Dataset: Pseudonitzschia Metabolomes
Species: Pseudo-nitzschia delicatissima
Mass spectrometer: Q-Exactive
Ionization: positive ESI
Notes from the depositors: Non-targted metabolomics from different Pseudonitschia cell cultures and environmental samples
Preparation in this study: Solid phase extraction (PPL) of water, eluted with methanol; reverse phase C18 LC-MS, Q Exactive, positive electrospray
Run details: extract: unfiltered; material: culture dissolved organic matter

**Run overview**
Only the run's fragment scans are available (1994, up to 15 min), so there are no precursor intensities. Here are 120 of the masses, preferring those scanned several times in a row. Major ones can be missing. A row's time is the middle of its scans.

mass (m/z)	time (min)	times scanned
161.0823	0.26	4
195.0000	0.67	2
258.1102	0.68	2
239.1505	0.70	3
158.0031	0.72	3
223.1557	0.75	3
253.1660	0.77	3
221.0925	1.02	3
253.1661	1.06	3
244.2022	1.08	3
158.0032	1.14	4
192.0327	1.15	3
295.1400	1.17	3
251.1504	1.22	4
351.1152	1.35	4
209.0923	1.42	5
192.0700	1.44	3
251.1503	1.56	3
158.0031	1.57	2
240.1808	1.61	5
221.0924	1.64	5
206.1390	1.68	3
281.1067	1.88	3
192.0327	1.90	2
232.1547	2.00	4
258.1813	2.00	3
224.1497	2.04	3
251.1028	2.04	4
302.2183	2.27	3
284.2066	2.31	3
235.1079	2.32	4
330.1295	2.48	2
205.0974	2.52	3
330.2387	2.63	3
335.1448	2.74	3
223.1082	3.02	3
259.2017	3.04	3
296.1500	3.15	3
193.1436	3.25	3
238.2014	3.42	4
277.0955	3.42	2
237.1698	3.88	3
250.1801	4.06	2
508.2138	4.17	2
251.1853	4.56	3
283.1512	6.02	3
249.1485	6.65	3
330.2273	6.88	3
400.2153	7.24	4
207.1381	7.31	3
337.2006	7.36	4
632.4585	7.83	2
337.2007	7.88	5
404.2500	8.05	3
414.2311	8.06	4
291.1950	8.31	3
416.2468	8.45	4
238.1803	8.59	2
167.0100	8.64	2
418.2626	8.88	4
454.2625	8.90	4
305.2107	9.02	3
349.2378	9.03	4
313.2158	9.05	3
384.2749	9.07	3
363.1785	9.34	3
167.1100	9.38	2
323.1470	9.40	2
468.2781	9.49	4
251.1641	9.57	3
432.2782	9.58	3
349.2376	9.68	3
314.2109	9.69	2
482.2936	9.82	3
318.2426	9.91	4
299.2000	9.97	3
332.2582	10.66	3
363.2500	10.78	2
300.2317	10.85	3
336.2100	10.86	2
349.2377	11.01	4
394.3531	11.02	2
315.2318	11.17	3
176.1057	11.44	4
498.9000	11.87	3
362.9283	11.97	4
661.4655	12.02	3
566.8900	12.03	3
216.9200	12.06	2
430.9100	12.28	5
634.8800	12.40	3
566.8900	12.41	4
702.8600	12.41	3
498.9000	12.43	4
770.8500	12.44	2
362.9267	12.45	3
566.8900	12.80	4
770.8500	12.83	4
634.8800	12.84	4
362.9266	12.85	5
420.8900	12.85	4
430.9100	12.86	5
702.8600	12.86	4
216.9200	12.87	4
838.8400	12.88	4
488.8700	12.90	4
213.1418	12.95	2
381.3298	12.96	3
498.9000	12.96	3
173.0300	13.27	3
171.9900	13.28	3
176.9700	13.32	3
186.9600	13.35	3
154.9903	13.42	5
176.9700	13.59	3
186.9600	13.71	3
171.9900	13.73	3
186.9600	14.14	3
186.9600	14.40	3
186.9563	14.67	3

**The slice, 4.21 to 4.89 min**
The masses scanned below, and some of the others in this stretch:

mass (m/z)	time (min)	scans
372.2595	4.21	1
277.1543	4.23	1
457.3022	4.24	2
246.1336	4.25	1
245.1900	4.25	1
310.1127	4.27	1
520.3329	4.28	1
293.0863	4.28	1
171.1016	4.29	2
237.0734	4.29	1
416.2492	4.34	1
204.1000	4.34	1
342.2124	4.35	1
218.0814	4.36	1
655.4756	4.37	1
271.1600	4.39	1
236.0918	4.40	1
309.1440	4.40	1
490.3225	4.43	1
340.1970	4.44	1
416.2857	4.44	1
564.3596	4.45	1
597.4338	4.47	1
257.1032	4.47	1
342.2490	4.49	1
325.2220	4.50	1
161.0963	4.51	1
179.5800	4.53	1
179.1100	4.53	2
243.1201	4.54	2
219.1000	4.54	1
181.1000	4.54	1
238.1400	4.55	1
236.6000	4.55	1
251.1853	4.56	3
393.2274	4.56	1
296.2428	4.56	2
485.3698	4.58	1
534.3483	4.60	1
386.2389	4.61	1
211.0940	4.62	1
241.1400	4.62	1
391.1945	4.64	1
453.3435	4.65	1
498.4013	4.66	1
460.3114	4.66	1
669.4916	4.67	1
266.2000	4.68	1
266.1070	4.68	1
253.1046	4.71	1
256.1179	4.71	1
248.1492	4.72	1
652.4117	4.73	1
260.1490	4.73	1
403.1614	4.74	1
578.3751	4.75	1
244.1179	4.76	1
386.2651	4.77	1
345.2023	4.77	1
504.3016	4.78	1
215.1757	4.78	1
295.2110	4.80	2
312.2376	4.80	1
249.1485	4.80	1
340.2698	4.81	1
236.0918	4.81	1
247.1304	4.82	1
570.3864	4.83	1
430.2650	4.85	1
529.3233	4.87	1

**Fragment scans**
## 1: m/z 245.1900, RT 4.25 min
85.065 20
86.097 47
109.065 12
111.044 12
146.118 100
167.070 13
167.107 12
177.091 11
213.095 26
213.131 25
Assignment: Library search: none. Formula: undetermined. Fragments with one fitting formula: 109.065 C7H9O+, 85.065 C5H9O+.

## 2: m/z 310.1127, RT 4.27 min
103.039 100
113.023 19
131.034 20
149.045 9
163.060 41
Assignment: Ion C11H20NO9+, likely [M+NH4]+ of C11H16O9; structure open. Confidence 0.87.
Peaks: 103.039 = C4H7O3+; 113.023 = C5H5O3+; 131.034 = C5H7O4+; 149.045 = C5H9O5+; 163.060 = C6H11O5+

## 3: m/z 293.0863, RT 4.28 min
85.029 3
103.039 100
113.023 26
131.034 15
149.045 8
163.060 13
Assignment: Comes out with scan 2, and the two masses fit one molecule, C11H16O9, as [M+NH4]+ there and [M+H]+ here. So this ion is probably C11H17O9+.
Ranked candidates for C11H16O9 [M+H]+: COC(=O)CC(OC(=O)CC(O)C(=O)OC)C(=O)OC (in silico) (0.16); other (0.84)
Peaks: 103.039 = C4H7O3+; 113.023 = C5H5O3+; 131.034 = C5H7O4+; 149.045 = C5H9O5+; 163.060 = C6H11O5+

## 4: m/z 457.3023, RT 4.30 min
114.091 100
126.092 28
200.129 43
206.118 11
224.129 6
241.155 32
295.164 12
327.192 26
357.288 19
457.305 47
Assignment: Ion C22H41N4O6+, likely [M+H]+ of C22H40N4O6; structure open. Confidence 0.82. Likely class: Carboxylic acids and derivatives. A better scan would help confirm this.
Peaks: 114.091 = C6H12NO+; 126.092 = C7H12NO+; 200.129 = C10H18NO3+; 206.118 = C12H16NO2+; 224.129 = C12H18NO3+; 241.155 = C12H21N2O3+; 327.192 = C16H27N2O5+; 457.305 = C22H41N4O6+ precursor

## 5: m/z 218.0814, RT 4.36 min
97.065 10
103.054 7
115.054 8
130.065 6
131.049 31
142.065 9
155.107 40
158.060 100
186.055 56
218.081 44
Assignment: Ion C12H12NO3+, likely [M+H]+ of C12H11NO3; structure open. Confidence 0.77.
Ranked candidates for C12H11NO3 [M+H]+: methyl N-(7-hydroxynaphthalen-1-yl)carbamate, COC(=O)Nc1cccc2ccc(O)cc12 (0.26); other (0.74)
Peaks: 97.065 = C6H9O+; 103.054 = C8H7+; 115.054 = C9H7+; 130.065 = C9H8N+ (loss of C3H4O3); 131.049 = C9H7O+ (loss of C3H5NO2); 142.065 = C10H8N+ (loss of C2H4O3); 158.060 = C10H8NO+ (loss of C2H4O2); 186.055 = C11H8NO2+ (loss of CH4O); 218.081 = C12H12NO3+ precursor

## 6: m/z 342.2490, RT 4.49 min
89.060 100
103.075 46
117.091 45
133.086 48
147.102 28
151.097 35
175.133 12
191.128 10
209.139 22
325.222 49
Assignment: Ion C15H36NO7+, likely [M+NH4]+ of C15H32O7; structure open. Confidence 0.96. Likely class: Organooxygen compounds.
Ranked candidates for C15H32O7 [M+NH4]+: OCCCOCCCOCCCOCCOCCOCCO (in silico) (0.06); CC(O)COC(C)COC(C)COCCOCCOCCO (in silico) (0.04); CC(CO)OCC(C)OCC(C)OCCOCCOCCO (in silico) (0.04); other (0.86)
Peaks: 89.060 = C4H9O2+; 103.075 = C5H11O2+; 117.091 = C6H13O2+; 133.086 = C6H13O3+; 147.102 = C7H15O3+; 151.097 = C6H15O4+; 175.133 = C9H19O3+; 209.139 = C9H21O5+; 325.222 = C15H33O7+ (loss of NH3)

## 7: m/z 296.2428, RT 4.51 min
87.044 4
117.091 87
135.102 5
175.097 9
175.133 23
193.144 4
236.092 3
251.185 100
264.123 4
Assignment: Tentatively CCOCC(C)OCC(C)OCC(C)OCC(C)O (C14H30O5, [M+NH4]+). Confidence 0.61. Likely class: Organooxygen compounds.
Ranked candidates for C14H30O5 [M+NH4]+: CCOCC(C)OCC(C)OCC(C)OCC(C)O (0.61); 2-[2-[2-(2-ethoxypropoxy)propoxy]propoxy]propan-1-ol, CCOC(C)COC(C)COC(C)COC(C)CO (0.06); other (0.33)
Peaks: 87.044 = C4H7O2+; 117.091 = C6H13O2+; 135.102 = C6H15O3+; 193.144 = C9H21O4+; 251.185 = C12H27O5+ (loss of C2H7N)

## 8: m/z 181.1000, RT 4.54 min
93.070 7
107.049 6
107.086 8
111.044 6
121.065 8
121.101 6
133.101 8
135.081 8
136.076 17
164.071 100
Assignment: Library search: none. Formula: undetermined. Fragments with one fitting formula: 133.101 C10H13+, 107.086 C8H11+, 93.070 C7H9+.

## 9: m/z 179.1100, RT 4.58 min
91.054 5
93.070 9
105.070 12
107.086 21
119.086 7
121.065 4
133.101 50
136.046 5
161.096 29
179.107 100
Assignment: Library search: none. Formula: undetermined.

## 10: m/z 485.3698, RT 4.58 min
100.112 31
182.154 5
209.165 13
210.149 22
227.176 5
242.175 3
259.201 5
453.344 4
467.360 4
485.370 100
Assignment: Ion C25H49N4O5+, likely [M+H]+ of C25H48N4O5; structure open. Confidence 1.00.
Peaks: 100.112 = C6H14N+; 182.154 = C11H20NO+; 209.165 = C12H21N2O+; 210.149 = C12H20NO2+; 227.176 = C12H23N2O2+; 242.175 = C13H24NO3+; 259.201 = C13H27N2O3+; 453.344 = C24H45N4O4+ (loss of CH4O); 467.360 = C25H47N4O4+ (loss of H2O); 485.370 = C25H49N4O5+ precursor

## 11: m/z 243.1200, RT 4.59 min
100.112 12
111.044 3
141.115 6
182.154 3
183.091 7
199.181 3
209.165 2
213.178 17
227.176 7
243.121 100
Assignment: Best ion formula, uncertain: C10H20NaO5+. This ion alone may not settle the call.

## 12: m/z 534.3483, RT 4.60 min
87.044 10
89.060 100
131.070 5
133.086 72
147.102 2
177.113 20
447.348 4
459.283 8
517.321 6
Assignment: Ion C23H52NO12+, likely [M+NH4]+ of C23H48O12; structure open. Confidence 0.99. Likely class: Organooxygen compounds.
Peaks: 87.044 = C4H7O2+; 89.060 = C4H9O2+; 131.070 = C6H11O3+; 133.086 = C6H13O3+; 177.113 = C8H17O4+; 517.321 = C23H49O12+ (loss of NH3)

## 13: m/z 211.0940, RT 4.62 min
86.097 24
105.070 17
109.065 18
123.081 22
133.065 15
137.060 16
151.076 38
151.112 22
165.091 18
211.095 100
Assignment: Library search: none. Formula: undetermined.

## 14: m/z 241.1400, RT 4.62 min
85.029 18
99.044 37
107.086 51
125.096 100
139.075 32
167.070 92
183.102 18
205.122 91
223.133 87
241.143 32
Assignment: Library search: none. Formula: undetermined.

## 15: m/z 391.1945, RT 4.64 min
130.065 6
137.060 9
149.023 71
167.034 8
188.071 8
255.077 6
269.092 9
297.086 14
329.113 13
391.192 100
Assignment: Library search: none. Formula: undetermined. Fragments with one fitting formula: 130.065 C9H8N+.

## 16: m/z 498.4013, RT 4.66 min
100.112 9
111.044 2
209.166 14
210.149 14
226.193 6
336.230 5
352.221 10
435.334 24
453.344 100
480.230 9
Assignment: Best ion formula, uncertain: C25H56NO8+. This spectrum alone may not be enough to confirm it. Confidence 0.56.
Ranked candidates for C25H52O8 [M+NH4]+: CCCCCCCCCCCOCCOCCOCCOCCOCCOCCOCCO (0.35); other (0.65)
Peaks: 210.149 = C12H20NO2+; 435.334 = C23H47O7+; 453.344 = C23H49O8+ (loss of C2H7N)

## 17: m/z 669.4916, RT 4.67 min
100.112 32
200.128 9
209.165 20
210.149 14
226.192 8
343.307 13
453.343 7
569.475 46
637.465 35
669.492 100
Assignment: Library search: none. Formula: undetermined. Losses from the precursor: CH4O to 637.465. Fragments with one fitting formula: 100.112 C6H14N+.

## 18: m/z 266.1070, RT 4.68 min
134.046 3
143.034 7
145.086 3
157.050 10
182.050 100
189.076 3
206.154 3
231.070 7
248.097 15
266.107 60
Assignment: [M+H]+ of C11H15N5OS, probably CSc1nc(NCC=C(C)CO)c2[nH]cnc2n1. Confidence 0.79. Likely class: Imidazopyrimidines.
Ranked candidates for C11H15N5OS [M+H]+: CSc1nc(NCC=C(C)CO)c2[nH]cnc2n1 (0.79); other (0.21)
Peaks: 182.050 = C6H8N5S+ (loss of C5H8O); 231.070 = C11H11N4S+ (loss of H2O + NH3); 248.097 = C11H14N5S+ (loss of H2O); 266.107 = C11H16N5OS+ precursor

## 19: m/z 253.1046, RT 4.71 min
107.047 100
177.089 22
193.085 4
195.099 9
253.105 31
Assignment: Best ion formula, uncertain: C11H18NaO5+. Confidence 0.83.
Peaks: 107.047 = C5H8NaO+; 177.089 = C9H14NaO2+ (loss of C2H4O3); 195.099 = C9H16NaO3+ (loss of C2H2O2); 253.105 = C11H18NaO5+ precursor

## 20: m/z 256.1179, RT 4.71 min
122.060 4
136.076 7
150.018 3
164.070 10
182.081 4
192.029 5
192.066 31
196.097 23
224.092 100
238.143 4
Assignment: Ion C12H18NO5+, likely [M+H]+ of C12H17NO5; structure open. Confidence 0.94.
Ranked candidates for C12H17NO5 [M+H]+: COC(=O)CCC1(C)C=C(CC(=O)OC)NC1=O (0.08); COC(=O)C=C1CNC(=O)C1(C)CCC(=O)OC (0.06); COC(=O)CCC1C(=O)NC2(C)OC(=O)CC12C (0.04); other (0.82)
Peaks: 136.076 = C8H10NO+; 164.070 = C9H10NO2+ (loss of C3H8O3); 182.081 = C9H12NO3+ (loss of C3H6O2); 192.066 = C10H10NO3+; 196.097 = C10H14NO3+ (loss of C2H4O2); 224.092 = C11H14NO4+ (loss of CH4O)

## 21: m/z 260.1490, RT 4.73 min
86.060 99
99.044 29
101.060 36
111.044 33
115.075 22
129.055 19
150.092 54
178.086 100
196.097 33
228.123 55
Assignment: Ion C12H22NO5+, likely [M+H]+ of C12H21NO5; structure open. Confidence 0.98.
Peaks: 86.060 = C4H8NO+; 99.044 = C5H7O2+; 101.060 = C5H9O2+; 111.044 = C6H7O2+; 115.075 = C6H11O2+; 129.055 = C6H9O3+; 150.092 = C9H12NO+; 178.086 = C10H12NO2+; 196.097 = C10H14NO3+; 228.123 = C11H18NO4+ (loss of CH4O)

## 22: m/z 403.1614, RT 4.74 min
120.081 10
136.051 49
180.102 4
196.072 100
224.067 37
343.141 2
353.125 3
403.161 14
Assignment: Ion C19H23N4O6+, likely [M+H]+ of C19H22N4O6; structure open. Confidence 0.99. Likely class: Carboxylic acids and derivatives.
Ranked candidates for C19H22N4O6 [M+H]+: COC(=O)C(=O)NC(Cc1cnc[nH]1)C(=O)NC(Cc1ccccc1)C(=O)OC (in silico) (0.21); other (0.79)
Peaks: 120.081 = C8H10N+; 136.051 = C6H6N3O+; 180.102 = C10H14NO2+; 196.072 = C8H10N3O3+; 224.067 = C9H10N3O4+; 403.161 = C19H23N4O6+ precursor

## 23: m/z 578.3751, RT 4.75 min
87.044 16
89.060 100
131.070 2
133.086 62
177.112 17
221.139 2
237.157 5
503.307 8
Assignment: Ion C25H56NO13+, likely [M+NH4]+ of C25H52O13; structure open. Confidence 0.99. Likely class: Organooxygen compounds.
Peaks: 87.044 = C4H7O2+; 89.060 = C4H9O2+; 133.086 = C6H13O3+; 177.112 = C8H17O4+; 503.307 = C22H47O12+ (loss of C3H9NO)

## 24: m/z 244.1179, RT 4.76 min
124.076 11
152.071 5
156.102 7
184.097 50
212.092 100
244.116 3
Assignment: Composition C11H18NO5+; not identified further. Confidence 1.00. Likely class: Carboxylic acids and derivatives.
Peaks: 124.076 = C7H10NO+; 152.071 = C8H10NO2+ (loss of C3H8O3); 156.102 = C8H14NO2+ (loss of C3H4O3); 184.097 = C9H14NO3+ (loss of C2H4O2); 212.092 = C10H14NO4+ (loss of CH4O); 244.116 = C11H18NO5+ precursor

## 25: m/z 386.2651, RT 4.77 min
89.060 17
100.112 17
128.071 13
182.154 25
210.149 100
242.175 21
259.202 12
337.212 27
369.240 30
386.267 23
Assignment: Ion C19H36N3O5+, likely [M+H]+ of C19H35N3O5; structure open. Confidence 0.91.
Peaks: 100.112 = C6H14N+; 128.071 = C6H10NO2+; 182.154 = C11H20NO+; 210.149 = C12H20NO2+; 242.175 = C13H24NO3+; 259.202 = C13H27N2O3+; 337.212 = C18H29N2O4+; 369.240 = C19H33N2O5+ (loss of NH3); 386.267 = C19H36N3O5+ precursor

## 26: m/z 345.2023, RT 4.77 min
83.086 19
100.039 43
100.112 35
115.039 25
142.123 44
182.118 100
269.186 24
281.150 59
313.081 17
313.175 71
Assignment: Tentatively COC(=O)CCC(=O)NCCCCCCNC(=O)CCC(=O)OC (C16H28N2O6, [M+H]+). Confidence 0.68.
Ranked candidates for C16H28N2O6 [M+H]+: COC(=O)CCC(=O)NCCCCCCNC(=O)CCC(=O)OC (0.68); other (0.32)
Peaks: 83.086 = C6H11+; 100.039 = C4H6NO2+; 100.112 = C6H14N+; 115.039 = C5H7O3+; 142.123 = C8H16NO+; 182.118 = C10H16NO2+; 269.186 = C14H25N2O3+ (loss of C2H4O3); 281.150 = C14H21N2O4+; 313.175 = C15H25N2O5+ (loss of CH4O)

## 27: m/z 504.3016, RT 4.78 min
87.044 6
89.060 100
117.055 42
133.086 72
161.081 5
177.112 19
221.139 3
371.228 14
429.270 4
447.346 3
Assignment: Ion C21H46NO12+, likely [M+NH4]+ of C21H42O12; structure open. Confidence 0.96. Likely class: Carboxylic acids and derivatives.
Ranked candidates for C21H42O12 [M+NH4]+: O=C(O)CCOCCOCCOCCOCCOCCOCCOCCOCCOCCO (0.15); COC(=O)COCCOCCOCCOCCOCCOCCOCCOCCOCCO (0.07); other (0.78)
Peaks: 87.044 = C4H7O2+; 89.060 = C4H9O2+; 117.055 = C5H9O3+; 133.086 = C6H13O3+; 161.081 = C7H13O4+; 177.112 = C8H17O4+; 371.228 = C16H35O9+

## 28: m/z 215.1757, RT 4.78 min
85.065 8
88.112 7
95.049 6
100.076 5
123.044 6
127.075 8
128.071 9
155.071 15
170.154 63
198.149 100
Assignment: Tentatively N'-pentylhexanediamide, CCCCCNC(=O)CCCCC(N)=O or a related isomer (C11H22N2O2, [M+H]+). Confidence 0.51.
Ranked candidates for C11H22N2O2 [M+H]+: N'-pentylhexanediamide, CCCCCNC(=O)CCCCC(N)=O (0.22); N'-(3-methylbutyl)hexanediamide, CC(C)CCNC(=O)CCCCC(N)=O (0.03); other (0.75)
Peaks: 85.065 = C5H9O+; 88.112 = C5H14N+; 95.049 = C6H7O+; 100.076 = C5H10NO+; 127.075 = C7H11O2+ (loss of C4H12N2); 128.071 = C6H10NO2+ (loss of C5H13N); 170.154 = C10H20NO+ (loss of CH3NO); 198.149 = C11H20NO2+ (loss of NH3)

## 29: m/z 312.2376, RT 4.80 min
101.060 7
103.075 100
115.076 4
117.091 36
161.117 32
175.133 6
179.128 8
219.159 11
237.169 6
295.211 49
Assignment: Ion C14H34NO6+, likely [M+NH4]+ of C14H30O6; structure open. Confidence 0.99.
Ranked candidates for C14H30O6 [M+NH4]+: OCCCOCCCOCCCOCCOCCCO (in silico) (0.10); OCCCOCCCOCCCOCCCOCCO (in silico) (0.03); other (0.87)
Peaks: 101.060 = C5H9O2+; 103.075 = C5H11O2+; 117.091 = C6H13O2+; 161.117 = C8H17O3+; 179.128 = C8H19O4+; 219.159 = C11H23O4+; 237.169 = C11H25O5+ (loss of C3H9NO); 295.211 = C14H31O6+ (loss of NH3)

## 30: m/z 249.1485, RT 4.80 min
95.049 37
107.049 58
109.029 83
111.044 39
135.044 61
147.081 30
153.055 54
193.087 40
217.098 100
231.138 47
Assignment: Composition C15H21O3+; not identified further. May be an in-source fragment. Confidence 1.00.
Peaks: 95.049 = C6H7O+; 107.049 = C7H7O+; 109.029 = C6H5O2+; 111.044 = C6H7O2+; 135.044 = C8H7O2+; 147.081 = C10H11O+; 153.055 = C8H9O3+ (loss of C7H12); 193.087 = C11H13O3+ (loss of C4H8); 231.138 = C15H19O2+ (loss of H2O)

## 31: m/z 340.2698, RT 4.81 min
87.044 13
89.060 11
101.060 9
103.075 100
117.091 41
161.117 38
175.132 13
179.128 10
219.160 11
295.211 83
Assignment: Best ion formula, uncertain: C16H38NO6+. Confidence 0.53.
Peaks: 87.044 = C4H7O2+; 89.060 = C4H9O2+; 101.060 = C5H9O2+; 103.075 = C5H11O2+; 117.091 = C6H13O2+; 161.117 = C8H17O3+; 175.132 = C9H19O3+; 179.128 = C8H19O4+; 295.211 = C14H31O6+ (loss of C2H7N)

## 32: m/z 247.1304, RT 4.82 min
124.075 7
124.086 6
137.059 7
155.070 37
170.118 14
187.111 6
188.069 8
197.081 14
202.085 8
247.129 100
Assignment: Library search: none. Formula: undetermined. Fragments with one fitting formula: 170.118 C9H16NO2+, 155.070 C8H11O3+, 124.086 C6H10N3+.

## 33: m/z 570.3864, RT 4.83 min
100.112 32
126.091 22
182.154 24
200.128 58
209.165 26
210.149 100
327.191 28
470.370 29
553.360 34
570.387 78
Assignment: Ion C28H52N5O7+, likely [M+H]+ of C28H51N5O7; structure open. Confidence 0.97.
Peaks: 100.112 = C6H14N+; 126.091 = C7H12NO+; 182.154 = C11H20NO+; 200.128 = C10H18NO3+; 209.165 = C12H21N2O+; 210.149 = C12H20NO2+; 327.191 = C16H27N2O5+; 470.370 = C24H48N5O4+; 553.360 = C28H49N4O7+ (loss of NH3); 570.387 = C28H52N5O7+ precursor

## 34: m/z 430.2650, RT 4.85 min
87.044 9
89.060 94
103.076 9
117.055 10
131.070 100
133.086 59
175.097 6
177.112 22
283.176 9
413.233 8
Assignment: Tentatively CCOC(=O)COCCOCCOCCOCCOCCOCCOCCO (C18H36O10, [M+NH4]+). Confidence 0.61. Likely class: Carboxylic acids and derivatives.
Ranked candidates for C18H36O10 [M+NH4]+: CCOC(=O)COCCOCCOCCOCCOCCOCCOCCO (0.61); OCCOCCOCCOC=COCCOCCOCCOCCOCCO (0.06); COC(=O)CCOCCOCCOCCOCCOCCOCCOCCO (0.04); other (0.29)
Peaks: 87.044 = C4H7O2+; 89.060 = C4H9O2+; 103.076 = C5H11O2+; 117.055 = C5H9O3+; 131.070 = C6H11O3+; 133.086 = C6H13O3+; 175.097 = C8H15O4+; 177.112 = C8H17O4+; 283.176 = C12H27O7+

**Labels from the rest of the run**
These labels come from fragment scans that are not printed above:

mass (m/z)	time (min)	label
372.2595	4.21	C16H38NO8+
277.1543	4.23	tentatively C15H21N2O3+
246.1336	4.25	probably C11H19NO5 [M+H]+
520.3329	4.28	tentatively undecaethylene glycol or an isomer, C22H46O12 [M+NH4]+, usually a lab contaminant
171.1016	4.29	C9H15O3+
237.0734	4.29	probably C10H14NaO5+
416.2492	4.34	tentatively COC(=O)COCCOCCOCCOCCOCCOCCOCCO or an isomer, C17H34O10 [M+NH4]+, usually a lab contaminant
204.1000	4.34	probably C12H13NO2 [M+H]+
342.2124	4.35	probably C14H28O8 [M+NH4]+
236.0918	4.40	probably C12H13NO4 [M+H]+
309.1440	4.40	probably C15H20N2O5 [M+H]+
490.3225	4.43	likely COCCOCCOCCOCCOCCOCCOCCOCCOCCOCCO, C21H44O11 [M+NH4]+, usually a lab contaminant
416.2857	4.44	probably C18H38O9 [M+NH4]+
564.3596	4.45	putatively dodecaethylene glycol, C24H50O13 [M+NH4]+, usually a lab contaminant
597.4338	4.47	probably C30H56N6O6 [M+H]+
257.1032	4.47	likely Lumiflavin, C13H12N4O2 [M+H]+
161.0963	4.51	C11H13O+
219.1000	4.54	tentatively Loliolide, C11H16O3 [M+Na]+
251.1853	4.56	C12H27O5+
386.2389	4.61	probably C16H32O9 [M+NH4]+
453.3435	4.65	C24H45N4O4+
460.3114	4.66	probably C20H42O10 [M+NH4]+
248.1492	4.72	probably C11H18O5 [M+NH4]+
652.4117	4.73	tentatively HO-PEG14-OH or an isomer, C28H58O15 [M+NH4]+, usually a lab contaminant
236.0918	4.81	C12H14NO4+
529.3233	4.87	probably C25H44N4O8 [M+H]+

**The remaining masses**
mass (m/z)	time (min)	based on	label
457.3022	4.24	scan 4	probably C22H40N4O6 [M+H]+
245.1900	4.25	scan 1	no label
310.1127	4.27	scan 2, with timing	probably [M+NH4]+ of the molecule that gives 293.0863 (C11H16O9)
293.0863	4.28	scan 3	probably C11H16O9 [M+H]+
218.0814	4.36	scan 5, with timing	probably [M+H-H2O]+ of the molecule that gives 236.0918 (C12H13NO4)
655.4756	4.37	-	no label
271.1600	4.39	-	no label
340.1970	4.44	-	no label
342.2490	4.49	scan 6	probably C15H32O7 [M+NH4]+
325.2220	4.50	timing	probably [M+H]+ of the molecule that gives 342.2490 (C15H32O7)
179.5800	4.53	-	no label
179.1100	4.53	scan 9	no label
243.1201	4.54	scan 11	tentatively C10H20NaO5+
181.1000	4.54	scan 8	no label
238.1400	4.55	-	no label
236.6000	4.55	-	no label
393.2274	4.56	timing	probably [2M+H]+ of the molecule that gives 219.1000 (tentatively Loliolide)
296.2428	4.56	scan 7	tentatively CCOCC(C)OCC(C)OCC(C)OCC(C)O, C14H30O5 [M+NH4]+, usually a lab contaminant
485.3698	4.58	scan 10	probably C25H48N4O5 [M+H]+
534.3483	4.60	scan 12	probably C23H48O12 [M+NH4]+, in a PEG-type series, so probably a contaminant
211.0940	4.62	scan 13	no label
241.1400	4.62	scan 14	no label
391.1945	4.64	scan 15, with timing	probably [M+Na]+ of the molecule that gives 386.2389 (C16H32O9)
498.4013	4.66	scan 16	tentatively C25H56NO8+
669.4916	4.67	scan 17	no label
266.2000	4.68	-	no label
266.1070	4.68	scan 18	likely CSc1nc(NCC=C(C)CO)c2[nH]cnc2n1, C11H15N5OS [M+H]+
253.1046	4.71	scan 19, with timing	probably [M+Na]+ of the molecule that gives 248.1492 (C11H18O5)
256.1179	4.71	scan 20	probably C12H17NO5 [M+H]+
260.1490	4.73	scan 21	probably C12H21NO5 [M+H]+
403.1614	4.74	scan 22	probably C19H22N4O6 [M+H]+
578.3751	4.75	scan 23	probably C25H52O13 [M+NH4]+, in a PEG-type series, so probably a contaminant
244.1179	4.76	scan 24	C11H18NO5+
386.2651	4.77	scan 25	probably C19H35N3O5 [M+H]+
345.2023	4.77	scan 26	tentatively COC(=O)CCC(=O)NCCCCCCNC(=O)CCC(=O)OC, C16H28N2O6 [M+H]+, usually a lab contaminant
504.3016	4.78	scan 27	probably C21H42O12 [M+NH4]+
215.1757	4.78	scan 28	tentatively N'-pentylhexanediamide or an isomer, C11H22N2O2 [M+H]+
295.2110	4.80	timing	probably [M+H]+ of the molecule that gives 312.2376 (C14H30O6), in a PEG-type series, so probably a contaminant
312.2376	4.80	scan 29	probably C14H30O6 [M+NH4]+, in a PEG-type series, so probably a contaminant
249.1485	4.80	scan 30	C15H21O3+
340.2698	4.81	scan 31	tentatively C16H38NO6+
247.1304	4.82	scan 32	no label
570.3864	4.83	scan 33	probably C28H51N5O7 [M+H]+
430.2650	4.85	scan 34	tentatively CCOC(=O)COCCOCCOCCOCCOCCOCCOCCO, C18H36O10 [M+NH4]+, usually a lab contaminant

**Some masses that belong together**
- At 4.28 min, 2 masses probably come from one molecule, C11H16O9: 293.0863 [M+H]+ and 310.1127 [M+NH4]+.
- At 4.40 min, 2 masses probably come from one molecule, C12H13NO4: 236.0918 [M+H]+ and 218.0814 [M+H-H2O]+.
- At 4.49 min, 2 masses probably come from one molecule, C15H32O7: 342.2490 [M+NH4]+ and 325.2220 [M+H]+.
- At 4.54 min, 2 masses probably come from one molecule, tentatively Loliolide (C11H16O3): 219.1000 [M+Na]+ and 393.2274 [2M+H]+.
- At 4.61 min, 2 masses probably come from one molecule, C16H32O9: 386.2389 [M+NH4]+ and 391.1945 [M+Na]+.
- At 4.72 min, 2 masses probably come from one molecule, C11H18O5: 248.1492 [M+NH4]+ and 253.1046 [M+Na]+.
- At 4.80 min, 2 masses probably come from one molecule, C14H30O6, in a PEG-type series, so probably a contaminant: 312.2376 [M+NH4]+ and 295.2110 [M+H]+.